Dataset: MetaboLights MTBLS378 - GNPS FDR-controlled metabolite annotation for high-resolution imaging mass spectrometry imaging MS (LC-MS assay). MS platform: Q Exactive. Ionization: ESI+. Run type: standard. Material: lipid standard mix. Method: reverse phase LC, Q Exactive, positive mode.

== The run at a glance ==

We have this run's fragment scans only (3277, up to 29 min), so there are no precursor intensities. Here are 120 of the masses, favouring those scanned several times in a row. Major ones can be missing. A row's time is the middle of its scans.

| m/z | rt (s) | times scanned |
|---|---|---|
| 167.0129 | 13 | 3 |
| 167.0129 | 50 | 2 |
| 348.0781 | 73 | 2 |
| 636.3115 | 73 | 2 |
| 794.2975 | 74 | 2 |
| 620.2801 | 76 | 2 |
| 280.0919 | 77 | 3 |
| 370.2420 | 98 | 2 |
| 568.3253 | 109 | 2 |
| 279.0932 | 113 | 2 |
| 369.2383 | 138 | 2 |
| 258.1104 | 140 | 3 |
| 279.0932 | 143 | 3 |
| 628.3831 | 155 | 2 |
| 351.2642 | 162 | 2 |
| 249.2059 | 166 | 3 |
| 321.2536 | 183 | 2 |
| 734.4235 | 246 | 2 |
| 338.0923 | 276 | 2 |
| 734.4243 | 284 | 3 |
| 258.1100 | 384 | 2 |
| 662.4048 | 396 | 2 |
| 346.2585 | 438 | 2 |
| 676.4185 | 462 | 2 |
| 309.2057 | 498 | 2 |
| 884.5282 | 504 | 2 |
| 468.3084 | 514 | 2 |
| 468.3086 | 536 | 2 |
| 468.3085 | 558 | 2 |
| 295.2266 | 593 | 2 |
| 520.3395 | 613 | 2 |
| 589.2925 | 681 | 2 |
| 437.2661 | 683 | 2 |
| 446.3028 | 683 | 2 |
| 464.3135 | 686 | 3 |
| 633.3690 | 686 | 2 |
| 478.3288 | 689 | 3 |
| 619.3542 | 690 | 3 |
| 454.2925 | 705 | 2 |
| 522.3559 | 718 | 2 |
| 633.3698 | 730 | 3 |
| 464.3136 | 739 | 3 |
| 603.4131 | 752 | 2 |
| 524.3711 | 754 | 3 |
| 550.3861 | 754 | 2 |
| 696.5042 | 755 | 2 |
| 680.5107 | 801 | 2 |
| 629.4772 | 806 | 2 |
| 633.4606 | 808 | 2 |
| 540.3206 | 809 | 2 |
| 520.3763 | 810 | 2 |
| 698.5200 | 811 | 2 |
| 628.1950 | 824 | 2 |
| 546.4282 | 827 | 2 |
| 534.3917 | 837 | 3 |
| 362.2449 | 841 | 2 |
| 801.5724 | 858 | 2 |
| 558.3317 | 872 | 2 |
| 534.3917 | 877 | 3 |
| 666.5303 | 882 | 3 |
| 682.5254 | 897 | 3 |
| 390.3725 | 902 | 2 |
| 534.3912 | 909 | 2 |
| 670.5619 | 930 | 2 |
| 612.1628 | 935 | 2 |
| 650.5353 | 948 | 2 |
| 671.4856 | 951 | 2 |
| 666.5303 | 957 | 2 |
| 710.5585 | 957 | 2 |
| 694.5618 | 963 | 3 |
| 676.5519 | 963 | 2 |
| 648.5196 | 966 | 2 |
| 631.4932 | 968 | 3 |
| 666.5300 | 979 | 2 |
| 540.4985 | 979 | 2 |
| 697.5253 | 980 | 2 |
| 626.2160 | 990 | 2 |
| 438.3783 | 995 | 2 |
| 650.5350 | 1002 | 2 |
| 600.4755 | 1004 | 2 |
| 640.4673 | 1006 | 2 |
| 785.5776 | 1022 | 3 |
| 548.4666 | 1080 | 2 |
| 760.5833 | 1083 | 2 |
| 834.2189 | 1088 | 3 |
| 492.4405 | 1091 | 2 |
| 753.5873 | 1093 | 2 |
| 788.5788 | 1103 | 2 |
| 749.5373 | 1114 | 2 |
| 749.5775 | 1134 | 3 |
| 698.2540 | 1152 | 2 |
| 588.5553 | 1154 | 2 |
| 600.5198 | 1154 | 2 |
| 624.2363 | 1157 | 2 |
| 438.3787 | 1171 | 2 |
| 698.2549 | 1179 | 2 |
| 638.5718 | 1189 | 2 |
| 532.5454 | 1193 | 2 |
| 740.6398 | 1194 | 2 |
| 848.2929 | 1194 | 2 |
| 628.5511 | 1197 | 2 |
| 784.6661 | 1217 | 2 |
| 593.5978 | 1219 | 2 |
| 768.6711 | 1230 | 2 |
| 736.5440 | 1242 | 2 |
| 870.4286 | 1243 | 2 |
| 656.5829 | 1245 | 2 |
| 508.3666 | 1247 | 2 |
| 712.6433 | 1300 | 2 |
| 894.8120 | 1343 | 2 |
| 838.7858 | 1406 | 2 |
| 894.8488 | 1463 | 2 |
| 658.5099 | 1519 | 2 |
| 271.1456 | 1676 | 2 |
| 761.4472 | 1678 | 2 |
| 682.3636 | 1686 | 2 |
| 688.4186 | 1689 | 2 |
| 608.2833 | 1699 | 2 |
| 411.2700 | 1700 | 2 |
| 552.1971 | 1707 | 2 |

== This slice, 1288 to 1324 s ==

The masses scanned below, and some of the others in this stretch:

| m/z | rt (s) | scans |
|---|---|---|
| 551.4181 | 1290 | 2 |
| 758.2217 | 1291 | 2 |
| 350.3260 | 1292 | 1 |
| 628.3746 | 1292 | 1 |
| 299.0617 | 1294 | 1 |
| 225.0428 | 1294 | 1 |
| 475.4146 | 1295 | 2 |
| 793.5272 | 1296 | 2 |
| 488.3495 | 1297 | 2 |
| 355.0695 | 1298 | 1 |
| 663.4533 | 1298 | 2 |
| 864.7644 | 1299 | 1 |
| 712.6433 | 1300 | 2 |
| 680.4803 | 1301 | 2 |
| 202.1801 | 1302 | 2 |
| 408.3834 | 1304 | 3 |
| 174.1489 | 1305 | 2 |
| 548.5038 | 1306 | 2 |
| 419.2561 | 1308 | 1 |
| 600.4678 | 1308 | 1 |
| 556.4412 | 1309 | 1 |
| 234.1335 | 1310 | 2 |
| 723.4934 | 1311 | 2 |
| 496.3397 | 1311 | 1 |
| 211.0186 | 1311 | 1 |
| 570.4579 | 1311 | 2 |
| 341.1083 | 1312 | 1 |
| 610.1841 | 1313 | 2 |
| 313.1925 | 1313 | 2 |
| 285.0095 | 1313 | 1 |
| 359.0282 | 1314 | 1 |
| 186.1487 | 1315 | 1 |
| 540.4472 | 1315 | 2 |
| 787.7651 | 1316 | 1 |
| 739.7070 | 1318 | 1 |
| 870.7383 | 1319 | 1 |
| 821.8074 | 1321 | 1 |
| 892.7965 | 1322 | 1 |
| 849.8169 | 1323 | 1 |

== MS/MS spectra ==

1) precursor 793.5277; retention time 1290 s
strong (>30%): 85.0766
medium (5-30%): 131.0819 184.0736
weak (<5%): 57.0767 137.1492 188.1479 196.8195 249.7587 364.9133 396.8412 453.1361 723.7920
Fragments with one fitting formula: 131.0819 C5H11N2O2+, 85.0766 C4H9N2+.

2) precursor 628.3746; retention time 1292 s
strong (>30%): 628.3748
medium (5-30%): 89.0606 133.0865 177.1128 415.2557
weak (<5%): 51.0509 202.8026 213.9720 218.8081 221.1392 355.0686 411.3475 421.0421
Ion formula C38H50N3O5+; adduct and structure open. This scan alone may not settle the call.

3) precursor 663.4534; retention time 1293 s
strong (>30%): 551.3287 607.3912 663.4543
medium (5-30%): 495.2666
[M+H]+ of C42H63O4P, probably Tris(2,4-di-tert-butylphenyl)phosphate, CC(C)(C)c1ccc(OP(=O)(Oc2ccc(C(C)(C)C)cc2C(C)(C)C)Oc2ccc(C(C)(C)C)cc2C(C)(C)C)c(C(C)(C)C)c1. (p = 0.78). Likely class: Organic phosphoric acids and derivatives.
Fragment ions: 663.4543 = C42H64O4P+ precursor | 607.3912 = C38H56O4P+ (C4H8 lost) | 551.3287 = C34H48O4P+ | 495.2666 = C30H40O4P+
Structure candidates for C42H63O4P [M+H]+, most likely first: Tris(2,4-di-tert-butylphenyl)phosphate, CC(C)(C)c1ccc(OP(=O)(Oc2ccc(C(C)(C)C)cc2C(C)(C)C)Oc2ccc(C(C)(C)C)cc2C(C)(C)C)c(C(C)(C)C)c1, p=78% | something else, p=22%

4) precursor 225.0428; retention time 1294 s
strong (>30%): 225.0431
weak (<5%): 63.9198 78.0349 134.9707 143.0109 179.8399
Likely inorganic or metal-containing ion. (p = 0.65)

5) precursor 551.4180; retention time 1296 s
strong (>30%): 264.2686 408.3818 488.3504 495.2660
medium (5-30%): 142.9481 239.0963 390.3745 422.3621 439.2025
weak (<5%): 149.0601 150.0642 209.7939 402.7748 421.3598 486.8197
Ion formula probably C28H60N2O6P+. (p = 0.63).
Fragment ions: 488.3504 = C26H51NO5P+ | 390.3745 = C26H48NO+ | 264.2686 = C18H34N+ | 149.0601 = C9H9O2+

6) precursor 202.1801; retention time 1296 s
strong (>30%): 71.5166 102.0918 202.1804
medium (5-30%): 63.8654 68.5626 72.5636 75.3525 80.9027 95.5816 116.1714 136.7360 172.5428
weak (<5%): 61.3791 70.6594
Ion formula C11H24NO2+; adduct and structure open. This scan alone may not settle the call.

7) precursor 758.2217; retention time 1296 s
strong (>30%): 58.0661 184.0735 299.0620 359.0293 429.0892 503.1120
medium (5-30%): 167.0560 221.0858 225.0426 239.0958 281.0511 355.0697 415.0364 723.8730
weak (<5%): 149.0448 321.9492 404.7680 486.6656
Likely siloxane background ion. (p = 0.95)

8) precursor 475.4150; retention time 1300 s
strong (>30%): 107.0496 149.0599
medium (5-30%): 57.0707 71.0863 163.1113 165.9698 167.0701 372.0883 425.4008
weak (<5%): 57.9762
[M+H]+ of C31H54O3; probably octadecyl 3-(3-tert-butyl-4-hydroxyphenyl)propanoate, CCCCCCCCCCCCCCCCCCOC(=O)CCc1ccc(O)c(C(C)(C)C)c1 or a near isomer. (p = 0.71).
Fragment ions: 425.4008 = C27H53O3+ (C4H2 lost) | 167.0701 = C9H11O3+ | 163.1113 = C11H15O+ | 149.0599 = C9H9O2+ | 107.0496 = C7H7O+ | 71.0863 = C5H11+ | 57.0707 = C4H9+

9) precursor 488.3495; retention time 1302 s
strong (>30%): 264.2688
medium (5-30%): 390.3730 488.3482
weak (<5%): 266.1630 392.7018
Likely the lipid CerP 26:1;O2 (C26H52NO6P, [M+H-H2O]+). (p = 0.87).
Fragment ions: 488.3482 = C26H51NO5P+ precursor | 390.3730 = C26H48NO+ (H3PO4 lost) | 264.2688 = C18H34N+

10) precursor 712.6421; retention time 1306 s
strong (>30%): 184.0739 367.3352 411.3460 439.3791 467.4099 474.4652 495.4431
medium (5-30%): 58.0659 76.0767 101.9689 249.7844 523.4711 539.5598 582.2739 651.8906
The ion is best explained as C43H86NO6+.
Fragment ions: 495.4431 = C31H59O4+ | 467.4099 = C29H55O4+ | 439.3791 = C27H51O4+ | 76.0767 = C3H10NO+ | 58.0659 = C3H8N+

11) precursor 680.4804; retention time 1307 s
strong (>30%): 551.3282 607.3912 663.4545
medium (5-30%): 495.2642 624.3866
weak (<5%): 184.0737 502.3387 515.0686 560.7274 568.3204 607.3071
Tentatively Tris(2,4-di-tert-butylphenyl)phosphate, CC(C)(C)c1ccc(OP(=O)(Oc2ccc(C(C)(C)C)cc2C(C)(C)C)Oc2ccc(C(C)(C)C)cc2C(C)(C)C)c(C(C)(C)C)c1 (C42H63O4P, [M+NH4]+). This scan alone may not settle the call. (p = 0.67).
Fragment ions: 663.4545 = C42H64O4P+ (NH3 lost) | 607.3912 = C38H56O4P+ (C4H11N lost) | 551.3282 = C34H48O4P+
Structure candidates for C42H63O4P [M+NH4]+, most likely first: Tris(2,4-di-tert-butylphenyl)phosphate, CC(C)(C)c1ccc(OP(=O)(Oc2ccc(C(C)(C)C)cc2C(C)(C)C)Oc2ccc(C(C)(C)C)cc2C(C)(C)C)c(C(C)(C)C)c1, p=67% | something else, p=33%

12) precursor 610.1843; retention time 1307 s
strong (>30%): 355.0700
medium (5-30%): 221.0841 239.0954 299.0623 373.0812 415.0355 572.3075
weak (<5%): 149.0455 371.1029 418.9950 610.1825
Likely siloxane background ion. (p = 0.95)

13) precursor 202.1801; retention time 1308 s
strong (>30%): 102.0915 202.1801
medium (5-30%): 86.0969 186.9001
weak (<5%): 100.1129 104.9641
Ion formula C11H24NO2+; adduct and structure open. (p = 1.00).
Fragment ions: 202.1801 = C11H24NO2+ precursor | 102.0915 = C5H12NO+ | 100.1129 = C6H14N+ | 86.0969 = C5H12N+
Structure candidates for C11H20O2 [M+NH4]+, most likely first: Cyclohexyl isovalerate, CC(C)CC(=O)OC1CCCCC1, p=27% | something else, p=73%

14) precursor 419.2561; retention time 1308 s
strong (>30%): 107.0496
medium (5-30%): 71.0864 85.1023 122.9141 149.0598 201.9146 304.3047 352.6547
Fragments with one fitting formula: 107.0496 C7H7O+. Ranked ion formulas (unconfirmed): C21H40O6P+ 0.34.

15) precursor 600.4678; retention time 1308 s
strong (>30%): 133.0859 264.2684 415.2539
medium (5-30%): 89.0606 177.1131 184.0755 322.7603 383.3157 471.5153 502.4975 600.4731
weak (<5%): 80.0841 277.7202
Ion formula probably C30H66NO10+. (p = 0.88).
Fragment ions: 600.4731 = C30H66NO10+ precursor | 415.2539 = C18H39O10+ | 264.2684 = C18H34N+ | 177.1131 = C8H17O4+ | 133.0859 = C6H13O3+ | 89.0606 = C4H9O2+

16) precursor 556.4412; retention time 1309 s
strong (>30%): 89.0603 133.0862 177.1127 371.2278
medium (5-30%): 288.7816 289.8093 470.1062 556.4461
[M+NH4]+ of C28H58O9; probably Octaethylene glycol monododecyl ether, CCCCCCCCCCCCOCCOCCOCCOCCOCCOCCOCCOCCO or a near isomer. (p = 0.74). Likely class: Organooxygen compounds.
Fragment ions: 556.4461 = C28H62NO9+ precursor | 371.2278 = C16H35O9+ | 177.1127 = C8H17O4+ | 133.0862 = C6H13O3+ | 89.0603 = C4H9O2+

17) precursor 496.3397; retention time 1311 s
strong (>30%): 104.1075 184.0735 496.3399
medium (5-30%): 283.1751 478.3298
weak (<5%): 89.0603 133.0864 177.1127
Level 3: LPC 16:0 | C24H50NO7P | [M+H]+.
Fragment ions: 496.3399 = C24H51NO7P+ precursor | 478.3298 = C24H49NO6P+ (H2O lost) | 104.1075 = C5H14NO+

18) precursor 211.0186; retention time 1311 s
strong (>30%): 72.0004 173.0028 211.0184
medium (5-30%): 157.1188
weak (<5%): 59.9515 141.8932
Formula C5H5ClF2N4O ([M+H]+), rings plus double bonds: 4. No structure assigned.
Fragment ions: 211.0184 = C5H6ClF2N4O+ precursor | 173.0028 = C5H3ClFN4+

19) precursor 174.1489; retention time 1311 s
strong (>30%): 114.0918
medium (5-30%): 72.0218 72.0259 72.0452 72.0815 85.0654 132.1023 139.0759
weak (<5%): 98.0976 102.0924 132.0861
Ion C9H20NO2+, likely [M+H]+ of C9H19NO2; structure open. (p = 0.96).
Fragment ions: 132.1023 = C6H14NO2+ (C3H6 lost) | 114.0918 = C6H12NO+ (C3H8O lost) | 102.0924 = C5H12NO+ (C4H8O lost) | 98.0976 = C6H12N+ (C3H8O2 lost) | 85.0654 = C5H9O+ (C4H11NO lost) | 72.0815 = C4H10N+ | 72.0452 = C3H6NO+
Structure candidates for C9H19NO2 [M+H]+, most likely first: CC(=O)CC(C)NC(C)(C)CO (in silico), p=14% | something else, p=86%

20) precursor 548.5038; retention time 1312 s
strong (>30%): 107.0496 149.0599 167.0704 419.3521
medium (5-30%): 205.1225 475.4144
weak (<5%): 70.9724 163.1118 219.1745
[M+NH4]+ of C35H62O3; probably Irganox 1076, CCCCCCCCCCCCCCCCCCOC(=O)CCc1cc(C(C)(C)C)c(O)c(C(C)(C)C)c1 or a near isomer. (p = 0.73). Likely class: Fatty Acyls.
Fragment ions: 475.4144 = C31H55O3+ (C4H11N lost) | 419.3521 = C27H47O3+ | 205.1225 = C13H17O2+ | 167.0704 = C9H11O3+ | 163.1118 = C11H15O+ | 149.0599 = C9H9O2+ | 107.0496 = C7H7O+

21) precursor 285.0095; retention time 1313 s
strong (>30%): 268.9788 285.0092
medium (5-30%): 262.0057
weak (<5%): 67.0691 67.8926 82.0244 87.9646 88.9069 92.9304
Likely inorganic or metal-containing ion. (p = 0.65)

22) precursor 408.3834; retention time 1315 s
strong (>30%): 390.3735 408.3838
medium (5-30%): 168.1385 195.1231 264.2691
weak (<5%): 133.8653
Ion formula C26H50NO2+; adduct and structure open. (p = 0.99).
Fragment ions: 408.3838 = C26H50NO2+ precursor | 390.3735 = C26H48NO+ (H2O lost) | 264.2691 = C18H34N+ | 168.1385 = C10H18NO+

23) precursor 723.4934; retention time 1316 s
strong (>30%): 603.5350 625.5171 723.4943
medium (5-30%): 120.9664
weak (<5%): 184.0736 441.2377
Ion C39H73NaO8P+, likely [M+Na]+ of C39H73O8P; structure open. (p = 0.97). Likely class: Glycerophospholipids.
Fragment ions: 723.4943 = C39H73NaO8P+ precursor | 625.5171 = C39H70NaO4+ (H3PO4 lost) | 603.5350 = C37H72NaO4+

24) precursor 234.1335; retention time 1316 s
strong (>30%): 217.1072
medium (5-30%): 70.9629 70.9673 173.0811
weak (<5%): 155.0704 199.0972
Lactone G (AA-DEG), O=C1CCCCC(=O)OCCOCCO1 or a close isomer (C10H16O5, [M+NH4]+). (p = 0.92).
Fragment ions: 217.1072 = C10H17O5+ (NH3 lost) | 173.0811 = C8H13O4+ (C2H7NO lost)
Structure candidates for C10H16O5 [M+NH4]+, most likely first: Lactone G (AA-DEG), O=C1CCCCC(=O)OCCOCCO1, p=45% | something else, p=55%

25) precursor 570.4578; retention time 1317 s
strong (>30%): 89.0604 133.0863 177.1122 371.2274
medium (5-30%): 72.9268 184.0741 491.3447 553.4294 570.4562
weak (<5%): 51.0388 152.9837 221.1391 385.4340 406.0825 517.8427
Ion C29H64NO9+, likely [M+NH4]+ of C29H60O9; structure open. (p = 0.92).
Fragment ions: 570.4562 = C29H64NO9+ precursor | 371.2274 = C16H35O9+ | 221.1391 = C10H21O5+ | 177.1122 = C8H17O4+ | 133.0863 = C6H13O3+ | 89.0604 = C4H9O2+
Structure candidates for C29H60O9 [M+NH4]+, most likely first: CCCCCCCCCCCC(C)OCCOCCOCCOCCOCCOCCOCCOCCO, p=23% | CCCCCCCCCCCCCOCCOCCOCCOCCOCCOCCOCCOCCO, p=6% | CCCCCCC(CCCCCC)OCCOCCOCCOCCOCCOCCOCCOCCO (in silico), p=3% | something else, p=68%

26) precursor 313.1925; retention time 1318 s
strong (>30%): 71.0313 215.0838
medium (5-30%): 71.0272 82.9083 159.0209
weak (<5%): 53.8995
Ion formula probably C17H30O3P+. This scan alone may not settle the call. (p = 0.73).
Fragment ions: 215.0838 = C10H16O3P+ (C7H14 lost) | 159.0209 = C6H8O3P+

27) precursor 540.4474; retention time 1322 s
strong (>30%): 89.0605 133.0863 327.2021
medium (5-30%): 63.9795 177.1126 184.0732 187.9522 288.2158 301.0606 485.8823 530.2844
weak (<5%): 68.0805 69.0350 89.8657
[M+NH4]+ of C28H58O8; a weak lead is CCCCCCCCCCCCCCOCCOCCOCCOCCOCCOCCOCCO or something close to it. (p = 0.57). Likely class: Organooxygen compounds.
Fragment ions: 327.2021 = C14H31O8+

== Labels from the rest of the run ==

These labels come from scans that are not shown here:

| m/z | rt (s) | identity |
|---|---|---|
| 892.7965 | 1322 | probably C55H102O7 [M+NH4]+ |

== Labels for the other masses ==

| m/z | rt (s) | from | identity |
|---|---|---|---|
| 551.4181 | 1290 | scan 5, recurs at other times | tentatively C28H60N2O6P+ (perhaps background, or a peak's tail) |
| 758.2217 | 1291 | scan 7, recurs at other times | probably a siloxane background ion (perhaps background, or a peak's tail) |
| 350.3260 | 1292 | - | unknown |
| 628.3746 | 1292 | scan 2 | probably C38H50N3O5+ |
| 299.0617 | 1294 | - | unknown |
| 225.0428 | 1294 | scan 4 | probably an inorganic or metal-containing ion |
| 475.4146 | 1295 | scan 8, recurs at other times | likely octadecyl 3-(3-tert-butyl-4-hydroxyphenyl)propanoate or an isomer, C31H54O3 [M+H]+, usually a lab contaminant (perhaps background, or a peak's tail) |
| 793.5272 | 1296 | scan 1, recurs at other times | unknown (perhaps background, or a peak's tail) |
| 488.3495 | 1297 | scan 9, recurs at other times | likely CerP 26:1;O2, C26H52NO6P [M+H-H2O]+, often an added standard (perhaps background, or a peak's tail) |
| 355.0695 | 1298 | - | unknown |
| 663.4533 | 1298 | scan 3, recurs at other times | likely Tris(2,4-di-tert-butylphenyl)phosphate, C42H63O4P [M+H]+, usually a lab contaminant (perhaps background, or a peak's tail) |
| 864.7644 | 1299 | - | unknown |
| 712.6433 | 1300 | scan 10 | C43H86NO6+ |
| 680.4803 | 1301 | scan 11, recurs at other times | tentatively Tris(2,4-di-tert-butylphenyl)phosphate, C42H63O4P [M+NH4]+, usually a lab contaminant (perhaps background, or a peak's tail) |
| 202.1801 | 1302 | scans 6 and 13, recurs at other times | probably C11H24NO2+ (perhaps background, or a peak's tail) |
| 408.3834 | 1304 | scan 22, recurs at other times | C26H50NO2+ (perhaps background, or a peak's tail) |
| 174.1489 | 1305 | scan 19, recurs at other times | probably C9H19NO2 [M+H]+ (perhaps background, or a peak's tail) |
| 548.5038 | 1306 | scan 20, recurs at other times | likely Irganox 1076 or an isomer, C35H62O3 [M+NH4]+, usually a lab contaminant (perhaps background, or a peak's tail) |
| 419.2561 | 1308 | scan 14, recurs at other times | unknown (perhaps background, or a peak's tail) |
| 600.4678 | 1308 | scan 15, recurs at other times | tentatively C30H66NO10+ (perhaps background, or a peak's tail) |
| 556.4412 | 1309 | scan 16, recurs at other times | likely Octaethylene glycol monododecyl ether or an isomer, C28H58O9 [M+NH4]+, usually a lab contaminant (perhaps background, or a peak's tail) |
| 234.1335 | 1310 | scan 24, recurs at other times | Lactone G (AA-DEG) or an isomer, C10H16O5 [M+NH4]+, usually a lab contaminant (perhaps background, or a peak's tail) |
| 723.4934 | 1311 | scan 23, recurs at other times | probably C39H73O8P [M+Na]+ (perhaps background, or a peak's tail) |
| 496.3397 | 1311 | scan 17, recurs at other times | LPC 16:0, C24H50NO7P [M+H]+ (perhaps background, or a peak's tail) |
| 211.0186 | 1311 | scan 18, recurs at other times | probably C5H5ClF2N4O [M+H]+ (perhaps background, or a peak's tail) |
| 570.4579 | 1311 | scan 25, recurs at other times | probably C29H60O9 [M+NH4]+ (perhaps background, or a peak's tail) |
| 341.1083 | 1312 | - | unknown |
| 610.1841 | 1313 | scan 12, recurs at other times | probably a siloxane background ion (perhaps background, or a peak's tail) |
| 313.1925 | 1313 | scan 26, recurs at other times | tentatively C17H30O3P+ (perhaps background, or a peak's tail) |
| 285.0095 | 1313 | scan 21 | probably an inorganic or metal-containing ion |
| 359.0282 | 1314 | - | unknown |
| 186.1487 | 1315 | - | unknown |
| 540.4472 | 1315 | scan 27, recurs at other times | tentatively CCCCCCCCCCCCCCOCCOCCOCCOCCOCCOCCOCCO or an isomer, C28H58O8 [M+NH4]+, usually a lab contaminant (perhaps background, or a peak's tail) |
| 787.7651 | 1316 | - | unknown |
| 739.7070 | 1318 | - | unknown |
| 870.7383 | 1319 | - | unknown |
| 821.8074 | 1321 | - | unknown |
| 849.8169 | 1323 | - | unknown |